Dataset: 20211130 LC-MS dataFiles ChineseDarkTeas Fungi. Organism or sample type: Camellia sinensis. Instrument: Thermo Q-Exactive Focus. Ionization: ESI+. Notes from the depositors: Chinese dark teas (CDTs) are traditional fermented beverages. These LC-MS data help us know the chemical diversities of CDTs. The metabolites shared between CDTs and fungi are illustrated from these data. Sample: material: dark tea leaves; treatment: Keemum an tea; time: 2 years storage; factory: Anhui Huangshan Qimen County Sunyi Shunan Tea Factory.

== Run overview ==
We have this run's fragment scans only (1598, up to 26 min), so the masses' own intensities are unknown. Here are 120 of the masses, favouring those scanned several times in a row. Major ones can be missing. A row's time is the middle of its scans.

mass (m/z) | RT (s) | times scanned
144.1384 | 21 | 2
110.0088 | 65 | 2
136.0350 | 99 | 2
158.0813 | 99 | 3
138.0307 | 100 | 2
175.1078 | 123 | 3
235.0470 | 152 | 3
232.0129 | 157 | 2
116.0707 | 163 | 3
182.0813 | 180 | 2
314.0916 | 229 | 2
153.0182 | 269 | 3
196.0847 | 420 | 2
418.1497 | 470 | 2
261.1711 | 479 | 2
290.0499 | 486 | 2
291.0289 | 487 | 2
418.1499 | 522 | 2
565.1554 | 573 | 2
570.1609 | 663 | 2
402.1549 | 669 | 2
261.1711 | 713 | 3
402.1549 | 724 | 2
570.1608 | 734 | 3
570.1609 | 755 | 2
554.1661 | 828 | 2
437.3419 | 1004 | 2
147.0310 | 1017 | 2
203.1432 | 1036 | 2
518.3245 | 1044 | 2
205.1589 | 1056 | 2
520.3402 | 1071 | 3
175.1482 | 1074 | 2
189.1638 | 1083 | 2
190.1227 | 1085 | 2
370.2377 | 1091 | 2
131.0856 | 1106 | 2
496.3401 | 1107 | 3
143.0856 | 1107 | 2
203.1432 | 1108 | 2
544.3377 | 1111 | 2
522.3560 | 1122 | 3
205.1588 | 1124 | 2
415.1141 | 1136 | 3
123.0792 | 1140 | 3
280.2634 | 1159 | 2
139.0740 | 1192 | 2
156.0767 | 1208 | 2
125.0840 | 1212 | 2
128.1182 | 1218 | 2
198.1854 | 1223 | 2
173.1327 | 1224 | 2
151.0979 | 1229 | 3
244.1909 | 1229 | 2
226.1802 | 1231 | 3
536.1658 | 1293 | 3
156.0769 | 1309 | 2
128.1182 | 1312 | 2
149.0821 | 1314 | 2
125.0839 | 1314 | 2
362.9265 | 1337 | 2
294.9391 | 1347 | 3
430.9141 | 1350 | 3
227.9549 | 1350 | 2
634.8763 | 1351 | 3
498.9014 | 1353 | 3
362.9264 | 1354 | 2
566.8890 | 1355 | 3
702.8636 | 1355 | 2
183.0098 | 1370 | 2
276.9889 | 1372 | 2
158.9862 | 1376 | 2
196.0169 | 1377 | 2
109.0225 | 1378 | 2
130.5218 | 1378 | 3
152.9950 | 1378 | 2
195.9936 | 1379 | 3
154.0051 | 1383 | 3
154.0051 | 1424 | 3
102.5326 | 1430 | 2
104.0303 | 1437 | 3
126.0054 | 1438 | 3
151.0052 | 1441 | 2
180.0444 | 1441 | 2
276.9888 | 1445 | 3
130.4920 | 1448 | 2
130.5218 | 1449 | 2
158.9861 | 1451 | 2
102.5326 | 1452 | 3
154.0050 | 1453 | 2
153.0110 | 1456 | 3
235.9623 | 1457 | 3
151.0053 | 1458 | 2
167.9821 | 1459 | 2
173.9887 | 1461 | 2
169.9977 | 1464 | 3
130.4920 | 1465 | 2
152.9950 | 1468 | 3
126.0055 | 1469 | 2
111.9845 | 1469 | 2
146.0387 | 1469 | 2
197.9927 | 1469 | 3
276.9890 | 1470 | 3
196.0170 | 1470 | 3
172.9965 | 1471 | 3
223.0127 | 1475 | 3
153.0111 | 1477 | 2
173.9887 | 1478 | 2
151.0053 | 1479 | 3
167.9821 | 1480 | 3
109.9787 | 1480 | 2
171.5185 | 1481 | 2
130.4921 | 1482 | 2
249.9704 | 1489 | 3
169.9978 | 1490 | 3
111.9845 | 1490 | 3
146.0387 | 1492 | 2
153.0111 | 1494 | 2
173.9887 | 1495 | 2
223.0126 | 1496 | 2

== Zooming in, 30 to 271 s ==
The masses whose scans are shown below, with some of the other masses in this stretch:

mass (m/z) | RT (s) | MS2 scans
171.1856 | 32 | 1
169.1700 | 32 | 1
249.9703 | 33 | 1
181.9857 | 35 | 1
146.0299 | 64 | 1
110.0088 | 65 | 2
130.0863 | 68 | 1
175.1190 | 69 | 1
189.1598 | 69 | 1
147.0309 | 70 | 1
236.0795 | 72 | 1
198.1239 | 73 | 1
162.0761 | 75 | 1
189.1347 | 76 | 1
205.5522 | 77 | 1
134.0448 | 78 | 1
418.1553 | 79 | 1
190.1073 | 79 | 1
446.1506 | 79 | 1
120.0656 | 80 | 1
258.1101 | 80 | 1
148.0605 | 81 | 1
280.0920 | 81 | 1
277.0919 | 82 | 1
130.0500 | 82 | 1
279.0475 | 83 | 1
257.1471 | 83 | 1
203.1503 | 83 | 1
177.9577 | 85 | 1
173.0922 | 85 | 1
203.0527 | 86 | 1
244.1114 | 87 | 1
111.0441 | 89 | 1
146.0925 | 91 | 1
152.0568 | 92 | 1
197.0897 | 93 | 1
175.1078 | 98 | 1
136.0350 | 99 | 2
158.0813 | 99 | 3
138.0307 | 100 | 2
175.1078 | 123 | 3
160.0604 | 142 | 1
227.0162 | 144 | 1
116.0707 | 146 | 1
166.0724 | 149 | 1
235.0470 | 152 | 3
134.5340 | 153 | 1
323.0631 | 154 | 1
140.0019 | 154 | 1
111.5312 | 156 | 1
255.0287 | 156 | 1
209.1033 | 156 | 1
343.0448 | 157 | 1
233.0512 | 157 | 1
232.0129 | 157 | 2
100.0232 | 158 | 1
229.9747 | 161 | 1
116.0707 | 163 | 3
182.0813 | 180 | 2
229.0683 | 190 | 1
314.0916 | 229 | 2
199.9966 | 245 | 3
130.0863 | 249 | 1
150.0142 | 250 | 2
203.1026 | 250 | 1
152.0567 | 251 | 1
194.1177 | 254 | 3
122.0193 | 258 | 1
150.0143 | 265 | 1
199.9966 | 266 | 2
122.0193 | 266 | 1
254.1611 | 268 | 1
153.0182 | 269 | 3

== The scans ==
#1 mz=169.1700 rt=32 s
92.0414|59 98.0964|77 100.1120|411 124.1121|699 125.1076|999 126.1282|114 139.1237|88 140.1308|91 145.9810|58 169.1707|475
C10H21N2+; most likely C10H20N2 as [M+H]+. No structure assigned.
Peak assignments:
- 98.0964: C6H12N+ (loss of C4H9N)
- 100.1120: C6H14N+ (loss of C4H7N)
- 124.1121: C8H14N+ (loss of C2H7N)
- 125.1076: C7H13N2+ (loss of C3H8)
- 126.1282: C8H16N+ (loss of C2H5N)
- 139.1237: C8H15N2+ (loss of C2H6)
- 169.1707: C10H21N2+ precursor

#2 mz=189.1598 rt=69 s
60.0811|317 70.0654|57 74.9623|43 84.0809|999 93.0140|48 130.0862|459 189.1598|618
Ion formula C9H21N2O2+; adduct and structure open.
Peak assignments:
- 60.0811: C3H10N+
- 70.0654: C4H8N+
- 84.0809: C5H10N+
- 130.0862: C6H12NO2+ (loss of C3H9N)
- 189.1598: C9H21N2O2+ precursor

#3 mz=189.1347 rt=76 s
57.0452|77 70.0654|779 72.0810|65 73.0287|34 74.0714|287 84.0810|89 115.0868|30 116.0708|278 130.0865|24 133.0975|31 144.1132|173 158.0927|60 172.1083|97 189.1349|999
C7H17N4O2+; most likely C7H16N4O2 as [M+H]+. No structure assigned.
Peak assignments:
- 57.0452: C2H5N2+
- 70.0654: C4H8N+
- 72.0810: C4H10N+
- 73.0287: C3H5O2+
- 84.0810: C5H10N+
- 116.0708: C5H10NO2+ (loss of C2H7N3)
- 144.1132: C6H14N3O+ (loss of CH3NO)
- 158.0927: C6H12N3O2+ (loss of CH5N)
- 172.1083: C7H14N3O2+ (loss of NH3)
- 189.1349: C7H17N4O2+ precursor
Structure candidates for C7H16N4O2 [M+H]+, most likely first:
- N(5)-methyl-arginine, CN(CCCC(N)C(=O)O)C(=N)N, p=11%
- other, p=89%

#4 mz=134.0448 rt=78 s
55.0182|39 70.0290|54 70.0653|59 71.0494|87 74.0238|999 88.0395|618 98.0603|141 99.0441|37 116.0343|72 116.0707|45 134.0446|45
Ion formula C4H8NO4+; adduct and structure open.
Peak assignments:
- 70.0290: C3H4NO+ (loss of CH2O2 + H2O)
- 74.0238: C2H4NO2+ (loss of C2H4O2)
- 88.0395: C3H6NO2+ (loss of CH2O2)
- 116.0343: C4H6NO3+ (loss of H2O)
- 134.0446: C4H8NO4+ precursor

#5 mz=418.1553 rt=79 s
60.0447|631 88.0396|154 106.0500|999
Low-mass fragments fit 106.0500 C3H8NO3+, 88.0396 C3H6NO2+, 60.0447 C2H6NO+. Candidate ion formulas, none certain: C14H28NO13+, score 0.75. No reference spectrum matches.

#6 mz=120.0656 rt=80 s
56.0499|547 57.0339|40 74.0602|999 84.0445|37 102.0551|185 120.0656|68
C4H10NO3+; most likely C4H9NO3 as [M+H]+. No structure assigned.
Peak assignments:
- 56.0499: C3H6N+ (loss of CH2O2 + H2O)
- 74.0602: C3H8NO+ (loss of CH2O2)
- 102.0551: C4H8NO2+ (loss of H2O)
- 120.0656: C4H10NO3+ precursor
Structure candidates for C4H9NO3 [M+H]+, most likely first:
- threonine, CC(O)C(N)C(=O)O, p=16%
- other, p=84%

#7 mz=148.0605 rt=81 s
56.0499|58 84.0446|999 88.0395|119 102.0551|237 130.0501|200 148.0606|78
glutamic acid, C5H9NO4, [M+H]+, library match (level 2). SMILES NC(CCC(=O)O)C(=O)O.
Peak assignments:
- 56.0499: C3H6N+ (loss of C2H4O4)
- 84.0446: C4H6NO+ (loss of CH2O2 + H2O)
- 102.0551: C4H8NO2+ (loss of CH2O2)
- 130.0501: C5H8NO3+ (loss of H2O)
- 148.0606: C5H10NO4+ precursor

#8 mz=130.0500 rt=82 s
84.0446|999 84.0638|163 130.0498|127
Appears at about the same time as scan 7, and together they fit one molecule, C5H9NO4, as [M+H]+ there and [M+H-H2O]+ here. The ion is then C5H8NO3+.
Peak assignments:
- 84.0446: C4H6NO+ (loss of CH2O2)
- 130.0498: C5H8NO3+ precursor

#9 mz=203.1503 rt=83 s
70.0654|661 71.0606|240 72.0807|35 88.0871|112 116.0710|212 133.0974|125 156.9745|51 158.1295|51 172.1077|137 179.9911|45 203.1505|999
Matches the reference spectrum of Symmetric dimethylarginine. Formula C8H18N4O2, ion [M+H]+, structure N(C)C(=NC)NCCCC(N)C(=O)O.
Peak assignments:
- 70.0654: C4H8N+
- 71.0606: C3H7N2+
- 72.0807: C4H10N+
- 88.0871: C3H10N3+
- 116.0710: C5H10NO2+ from *CCCC(N)C(=O)O
- 133.0974: C5H13N2O2+ from *NCCCC(N)C(=O)O
- 158.1295: C7H16N3O+ (loss of CH3NO)
- 172.1077: C7H14N3O2+ (loss of CH5N)
- 203.1505: C8H19N4O2+ precursor

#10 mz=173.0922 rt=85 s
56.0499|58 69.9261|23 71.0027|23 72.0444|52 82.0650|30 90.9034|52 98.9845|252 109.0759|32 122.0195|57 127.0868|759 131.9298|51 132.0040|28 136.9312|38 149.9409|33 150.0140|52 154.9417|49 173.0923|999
Ion formula C7H13N2O3+; adduct and structure open. Likely class: Carboxylic acids and derivatives.
Peak assignments:
- 56.0499: C3H6N+
- 72.0444: C3H6NO+
- 109.0759: C6H9N2+ (loss of CH2O2 + H2O)
- 127.0868: C6H11N2O+ (loss of CH2O2)
- 173.0923: C7H13N2O3+ precursor

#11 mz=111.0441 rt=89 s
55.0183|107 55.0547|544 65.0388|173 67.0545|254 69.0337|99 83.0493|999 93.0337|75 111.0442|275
Ion formula C6H7O2+; adduct and structure open. May be an in-source fragment.
Peak assignments:
- 55.0183: C3H3O+ (loss of C3H4O)
- 55.0547: C4H7+ (loss of C2O2)
- 65.0388: C5H5+ (loss of CH2O2)
- 67.0545: C5H7+ (loss of CO2)
- 69.0337: C4H5O+ (loss of C2H2O)
- 83.0493: C5H7O+ (loss of CO)
- 93.0337: C6H5O+ (loss of H2O)
- 111.0442: C6H7O2+ precursor

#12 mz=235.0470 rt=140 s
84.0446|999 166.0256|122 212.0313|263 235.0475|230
Low-mass fragments fit 84.0446 C4H6NO+. Commonly read as 84.0446 (glutamate or glutamine fragment), though other structures fit. Candidate ion formulas, none certain: C9H7N4O4+, score 0.16. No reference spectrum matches.

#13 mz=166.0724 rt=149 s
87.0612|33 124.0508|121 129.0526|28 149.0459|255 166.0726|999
C6H8N5O+; most likely C6H7N5O as [M+H]+. No structure assigned.
Peak assignments:
- 124.0508: C5H6N3O+ (loss of CH2N2)
- 149.0459: C6H5N4O+ (loss of NH3)
- 166.0726: C6H8N5O+ precursor

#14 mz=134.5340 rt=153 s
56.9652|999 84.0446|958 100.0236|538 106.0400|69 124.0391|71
No formula scored well. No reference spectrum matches.

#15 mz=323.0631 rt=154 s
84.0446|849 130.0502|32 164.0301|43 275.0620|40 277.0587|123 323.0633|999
Mass differences fit CH2O2 to 277.0587. Low-mass fragments fit 84.0446 C4H6NO+. Commonly read as 84.0446 (glutamate or glutamine fragment), though other structures fit. Candidate ion formulas, none certain: C12H11N4O7+, score 0.09. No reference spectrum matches.

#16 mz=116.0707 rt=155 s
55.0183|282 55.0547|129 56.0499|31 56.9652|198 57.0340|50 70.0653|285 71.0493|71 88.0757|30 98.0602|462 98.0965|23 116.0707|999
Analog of 5-aminolevulinic acid (NCC(=O)CCC(=O)O); mass difference -15.9949, -O. Likely C5H9NO2, observed as [M+H]+. The formula is firmer than the structure.
Peak assignments:
- 55.0183: C3H3O+ (loss of C2H7NO)
- 55.0547: C4H7+ (loss of CH3NO2)
- 56.0499: C3H6N+ (loss of C2H4O2)
- 57.0340: C3H5O+ (loss of C2H5NO)
- 70.0653: C4H8N+ (loss of CH2O2)
- 71.0493: C4H7O+ (loss of CH3NO)
- 98.0602: C5H8NO+ (loss of H2O)
- 116.0707: C5H10NO2+ precursor

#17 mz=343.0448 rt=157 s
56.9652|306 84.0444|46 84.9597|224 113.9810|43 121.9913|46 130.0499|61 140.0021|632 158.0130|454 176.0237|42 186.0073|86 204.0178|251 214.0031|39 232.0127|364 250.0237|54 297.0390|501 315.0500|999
Mass differences fit CO to 315.0500, CH2O2 to 297.0390. Low-mass fragments fit 130.0499 C5H8NO3+. No formula scored well. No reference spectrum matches.

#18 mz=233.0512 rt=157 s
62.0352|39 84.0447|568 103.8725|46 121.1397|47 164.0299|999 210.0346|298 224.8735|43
Candidate ion formulas, none certain: C9H14ClN2OS+, score 0.31. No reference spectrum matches.

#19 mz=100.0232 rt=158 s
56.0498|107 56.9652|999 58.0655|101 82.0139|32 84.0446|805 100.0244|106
No formula scored well. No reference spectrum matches.

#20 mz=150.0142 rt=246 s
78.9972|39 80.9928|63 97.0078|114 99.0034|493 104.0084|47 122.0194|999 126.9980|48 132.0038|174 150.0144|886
Mass differences fit H2O to 132.0038, CO to 122.0194. No formula scored well. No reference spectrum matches.

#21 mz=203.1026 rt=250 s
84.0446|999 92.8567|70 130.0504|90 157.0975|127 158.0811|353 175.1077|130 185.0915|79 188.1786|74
Ion formula C8H15N2O4+; adduct and structure open.
Peak assignments:
- 84.0446: C4H6NO+
- 130.0504: C5H8NO3+ (loss of C3H7NO)
- 157.0975: C7H13N2O2+ (loss of CH2O2)
- 158.0811: C7H12NO3+ (loss of CH3NO)
- 175.1077: C7H15N2O3+ (loss of CO)
- 185.0915: C8H13N2O3+ (loss of H2O)

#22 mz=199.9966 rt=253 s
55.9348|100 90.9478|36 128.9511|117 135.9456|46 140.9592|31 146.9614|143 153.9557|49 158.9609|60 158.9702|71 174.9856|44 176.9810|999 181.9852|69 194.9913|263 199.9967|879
Likely inorganic or metal-containing ion.

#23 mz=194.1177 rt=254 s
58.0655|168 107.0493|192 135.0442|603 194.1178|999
C11H16NO2+; most likely C11H16NO2 as [M]+. No structure assigned.
Peak assignments:
- 58.0655: C3H8N+
- 107.0493: C7H7O+ (loss of C4H9NO)
- 135.0442: C8H7O2+ (loss of C3H9N)
- 194.1178: C11H16NO2+ precursor
Structure candidates for C11H16NO2 [M]+, most likely first:
- (4-carboxyphenyl)methyl-trimethylazanium, C[N+](C)(C)Cc1ccc(C(=O)O)cc1, p=52%
- (3-carboxyphenyl)methyl-trimethylazanium, C[N+](C)(C)Cc1cccc(C(=O)O)c1, p=6%
- other, p=42%

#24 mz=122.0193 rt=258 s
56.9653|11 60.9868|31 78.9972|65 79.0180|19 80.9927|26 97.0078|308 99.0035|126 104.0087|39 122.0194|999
Mass differences fit H2O to 104.0087. No formula scored well. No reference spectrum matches.

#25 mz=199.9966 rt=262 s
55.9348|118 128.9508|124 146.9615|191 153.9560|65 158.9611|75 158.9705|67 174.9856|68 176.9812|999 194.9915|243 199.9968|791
Likely inorganic or metal-containing ion.

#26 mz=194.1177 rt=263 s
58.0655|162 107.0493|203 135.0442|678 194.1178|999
C11H16NO2+; most likely C11H16NO2 as [M]+. No structure assigned.
Peak assignments:
- 58.0655: C3H8N+
- 107.0493: C7H7O+ (loss of C4H9NO)
- 135.0442: C8H7O2+ (loss of C3H9N)
- 194.1178: C11H16NO2+ precursor
Structure candidates for C11H16NO2 [M]+, most likely first:
- (4-carboxyphenyl)methyl-trimethylazanium, C[N+](C)(C)Cc1ccc(C(=O)O)cc1, p=53%
- (3-carboxyphenyl)methyl-trimethylazanium, C[N+](C)(C)Cc1cccc(C(=O)O)c1, p=6%
- other, p=41%

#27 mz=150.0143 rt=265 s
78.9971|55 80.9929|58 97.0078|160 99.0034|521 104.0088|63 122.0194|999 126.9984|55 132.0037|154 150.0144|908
Mass differences fit H2O to 132.0037, CO to 122.0194. No formula scored well. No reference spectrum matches.

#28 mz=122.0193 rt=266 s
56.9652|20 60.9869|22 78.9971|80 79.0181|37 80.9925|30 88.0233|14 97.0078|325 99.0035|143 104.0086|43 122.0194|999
Mass differences fit H2O to 104.0086. No formula scored well. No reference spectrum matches.

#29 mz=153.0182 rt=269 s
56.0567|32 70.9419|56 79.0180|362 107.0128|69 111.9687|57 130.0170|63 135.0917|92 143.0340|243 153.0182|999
[M+H-H2O]+ of C7H6O5, probably Gallic acid, O=C(O)c1cc(O)c(O)c(O)c1.

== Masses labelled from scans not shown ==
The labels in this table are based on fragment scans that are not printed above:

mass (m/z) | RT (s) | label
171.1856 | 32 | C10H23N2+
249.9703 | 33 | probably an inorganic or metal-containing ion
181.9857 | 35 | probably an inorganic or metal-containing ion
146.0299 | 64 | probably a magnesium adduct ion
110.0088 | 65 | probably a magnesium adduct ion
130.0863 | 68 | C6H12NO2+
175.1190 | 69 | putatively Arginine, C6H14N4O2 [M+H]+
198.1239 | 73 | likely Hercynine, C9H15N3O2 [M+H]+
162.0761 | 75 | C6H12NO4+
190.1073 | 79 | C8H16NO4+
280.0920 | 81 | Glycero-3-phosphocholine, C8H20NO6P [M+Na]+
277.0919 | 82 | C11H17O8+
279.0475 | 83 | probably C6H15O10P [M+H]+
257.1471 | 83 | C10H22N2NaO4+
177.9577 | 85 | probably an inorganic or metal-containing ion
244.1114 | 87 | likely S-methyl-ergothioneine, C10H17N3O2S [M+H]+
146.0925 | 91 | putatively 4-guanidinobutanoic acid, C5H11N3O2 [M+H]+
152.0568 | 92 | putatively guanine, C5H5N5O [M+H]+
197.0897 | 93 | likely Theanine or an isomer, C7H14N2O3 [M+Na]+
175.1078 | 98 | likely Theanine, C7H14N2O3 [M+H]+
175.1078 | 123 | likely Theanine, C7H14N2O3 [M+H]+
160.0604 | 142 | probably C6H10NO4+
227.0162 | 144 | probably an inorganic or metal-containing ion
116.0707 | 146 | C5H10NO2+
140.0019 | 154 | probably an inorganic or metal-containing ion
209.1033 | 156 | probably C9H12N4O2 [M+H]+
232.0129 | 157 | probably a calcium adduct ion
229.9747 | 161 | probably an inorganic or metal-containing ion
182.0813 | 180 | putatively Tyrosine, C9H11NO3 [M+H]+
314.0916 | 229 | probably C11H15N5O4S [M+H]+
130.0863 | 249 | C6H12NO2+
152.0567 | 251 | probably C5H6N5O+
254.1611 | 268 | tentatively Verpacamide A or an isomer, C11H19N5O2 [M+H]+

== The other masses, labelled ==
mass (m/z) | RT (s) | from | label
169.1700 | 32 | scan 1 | probably C10H20N2 [M+H]+
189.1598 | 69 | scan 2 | C9H21N2O2+
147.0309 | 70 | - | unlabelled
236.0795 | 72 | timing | probably [M+K]+ of the molecule that gives 198.1239 (likely Hercynine)
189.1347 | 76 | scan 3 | probably C7H16N4O2 [M+H]+
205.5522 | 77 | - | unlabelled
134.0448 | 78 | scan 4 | C4H8NO4+
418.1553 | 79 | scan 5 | unlabelled
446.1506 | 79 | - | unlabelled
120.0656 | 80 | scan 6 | probably C4H9NO3 [M+H]+
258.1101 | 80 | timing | probably [M+H]+ of the molecule that gives 280.0920 (Glycero-3-phosphocholine)
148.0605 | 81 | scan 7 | putatively glutamic acid, C5H9NO4 [M+H]+
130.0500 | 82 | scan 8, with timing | probably [M+H-H2O]+ of the molecule that gives 148.0605 (putatively glutamic acid)
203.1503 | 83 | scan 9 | putatively Symmetric dimethylarginine, C8H18N4O2 [M+H]+
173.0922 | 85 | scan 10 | C7H13N2O3+
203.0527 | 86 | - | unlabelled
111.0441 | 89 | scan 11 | C6H7O2+
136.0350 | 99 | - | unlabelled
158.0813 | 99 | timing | probably [M+H-NH3]+ of the molecule that gives 175.1078 (likely Theanine)
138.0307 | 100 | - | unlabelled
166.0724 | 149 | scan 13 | probably C6H7N5O [M+H]+
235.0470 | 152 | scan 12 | unlabelled
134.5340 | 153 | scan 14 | unlabelled
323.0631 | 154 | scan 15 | unlabelled
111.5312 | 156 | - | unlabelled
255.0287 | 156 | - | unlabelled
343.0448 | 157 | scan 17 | unlabelled
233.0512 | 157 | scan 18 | unlabelled
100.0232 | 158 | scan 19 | unlabelled
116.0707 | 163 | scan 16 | probably C5H9NO2 [M+H]+
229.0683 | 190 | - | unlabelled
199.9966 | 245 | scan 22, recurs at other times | probably an inorganic or metal-containing ion (perhaps background, or a peak's tail)
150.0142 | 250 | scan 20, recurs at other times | unlabelled (perhaps background, or a peak's tail)
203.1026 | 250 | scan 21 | C8H15N2O4+
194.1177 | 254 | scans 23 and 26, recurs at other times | probably C11H16NO2 [M]+ (perhaps background, or a peak's tail)
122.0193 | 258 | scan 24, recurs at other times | unlabelled (perhaps background, or a peak's tail)
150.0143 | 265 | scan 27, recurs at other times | unlabelled (perhaps background, or a peak's tail)
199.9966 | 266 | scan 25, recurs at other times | probably an inorganic or metal-containing ion (perhaps background, or a peak's tail)
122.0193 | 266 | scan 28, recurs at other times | unlabelled (perhaps background, or a peak's tail)
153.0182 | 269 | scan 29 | likely Gallic acid, C7H6O5 [M+H-H2O]+

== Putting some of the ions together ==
- At 73 s, 2 masses probably come from one molecule, likely Hercynine (C9H15N3O2): 198.1239 [M+H]+ and 236.0795 [M+K]+.
- At 81 s, 2 masses probably come from one molecule, putatively glutamic acid (C5H9NO4): 148.0605 [M+H]+ and 130.0500 [M+H-H2O]+.
- At 81 s, 2 masses probably come from one molecule, Glycero-3-phosphocholine (C8H20NO6P): 280.0920 [M+Na]+ and 258.1101 [M+H]+.
- At 98 s, 2 masses probably come from one molecule, likely Theanine (C7H14N2O3): 175.1078 [M+H]+ and 158.0813 [M+H-NH3]+.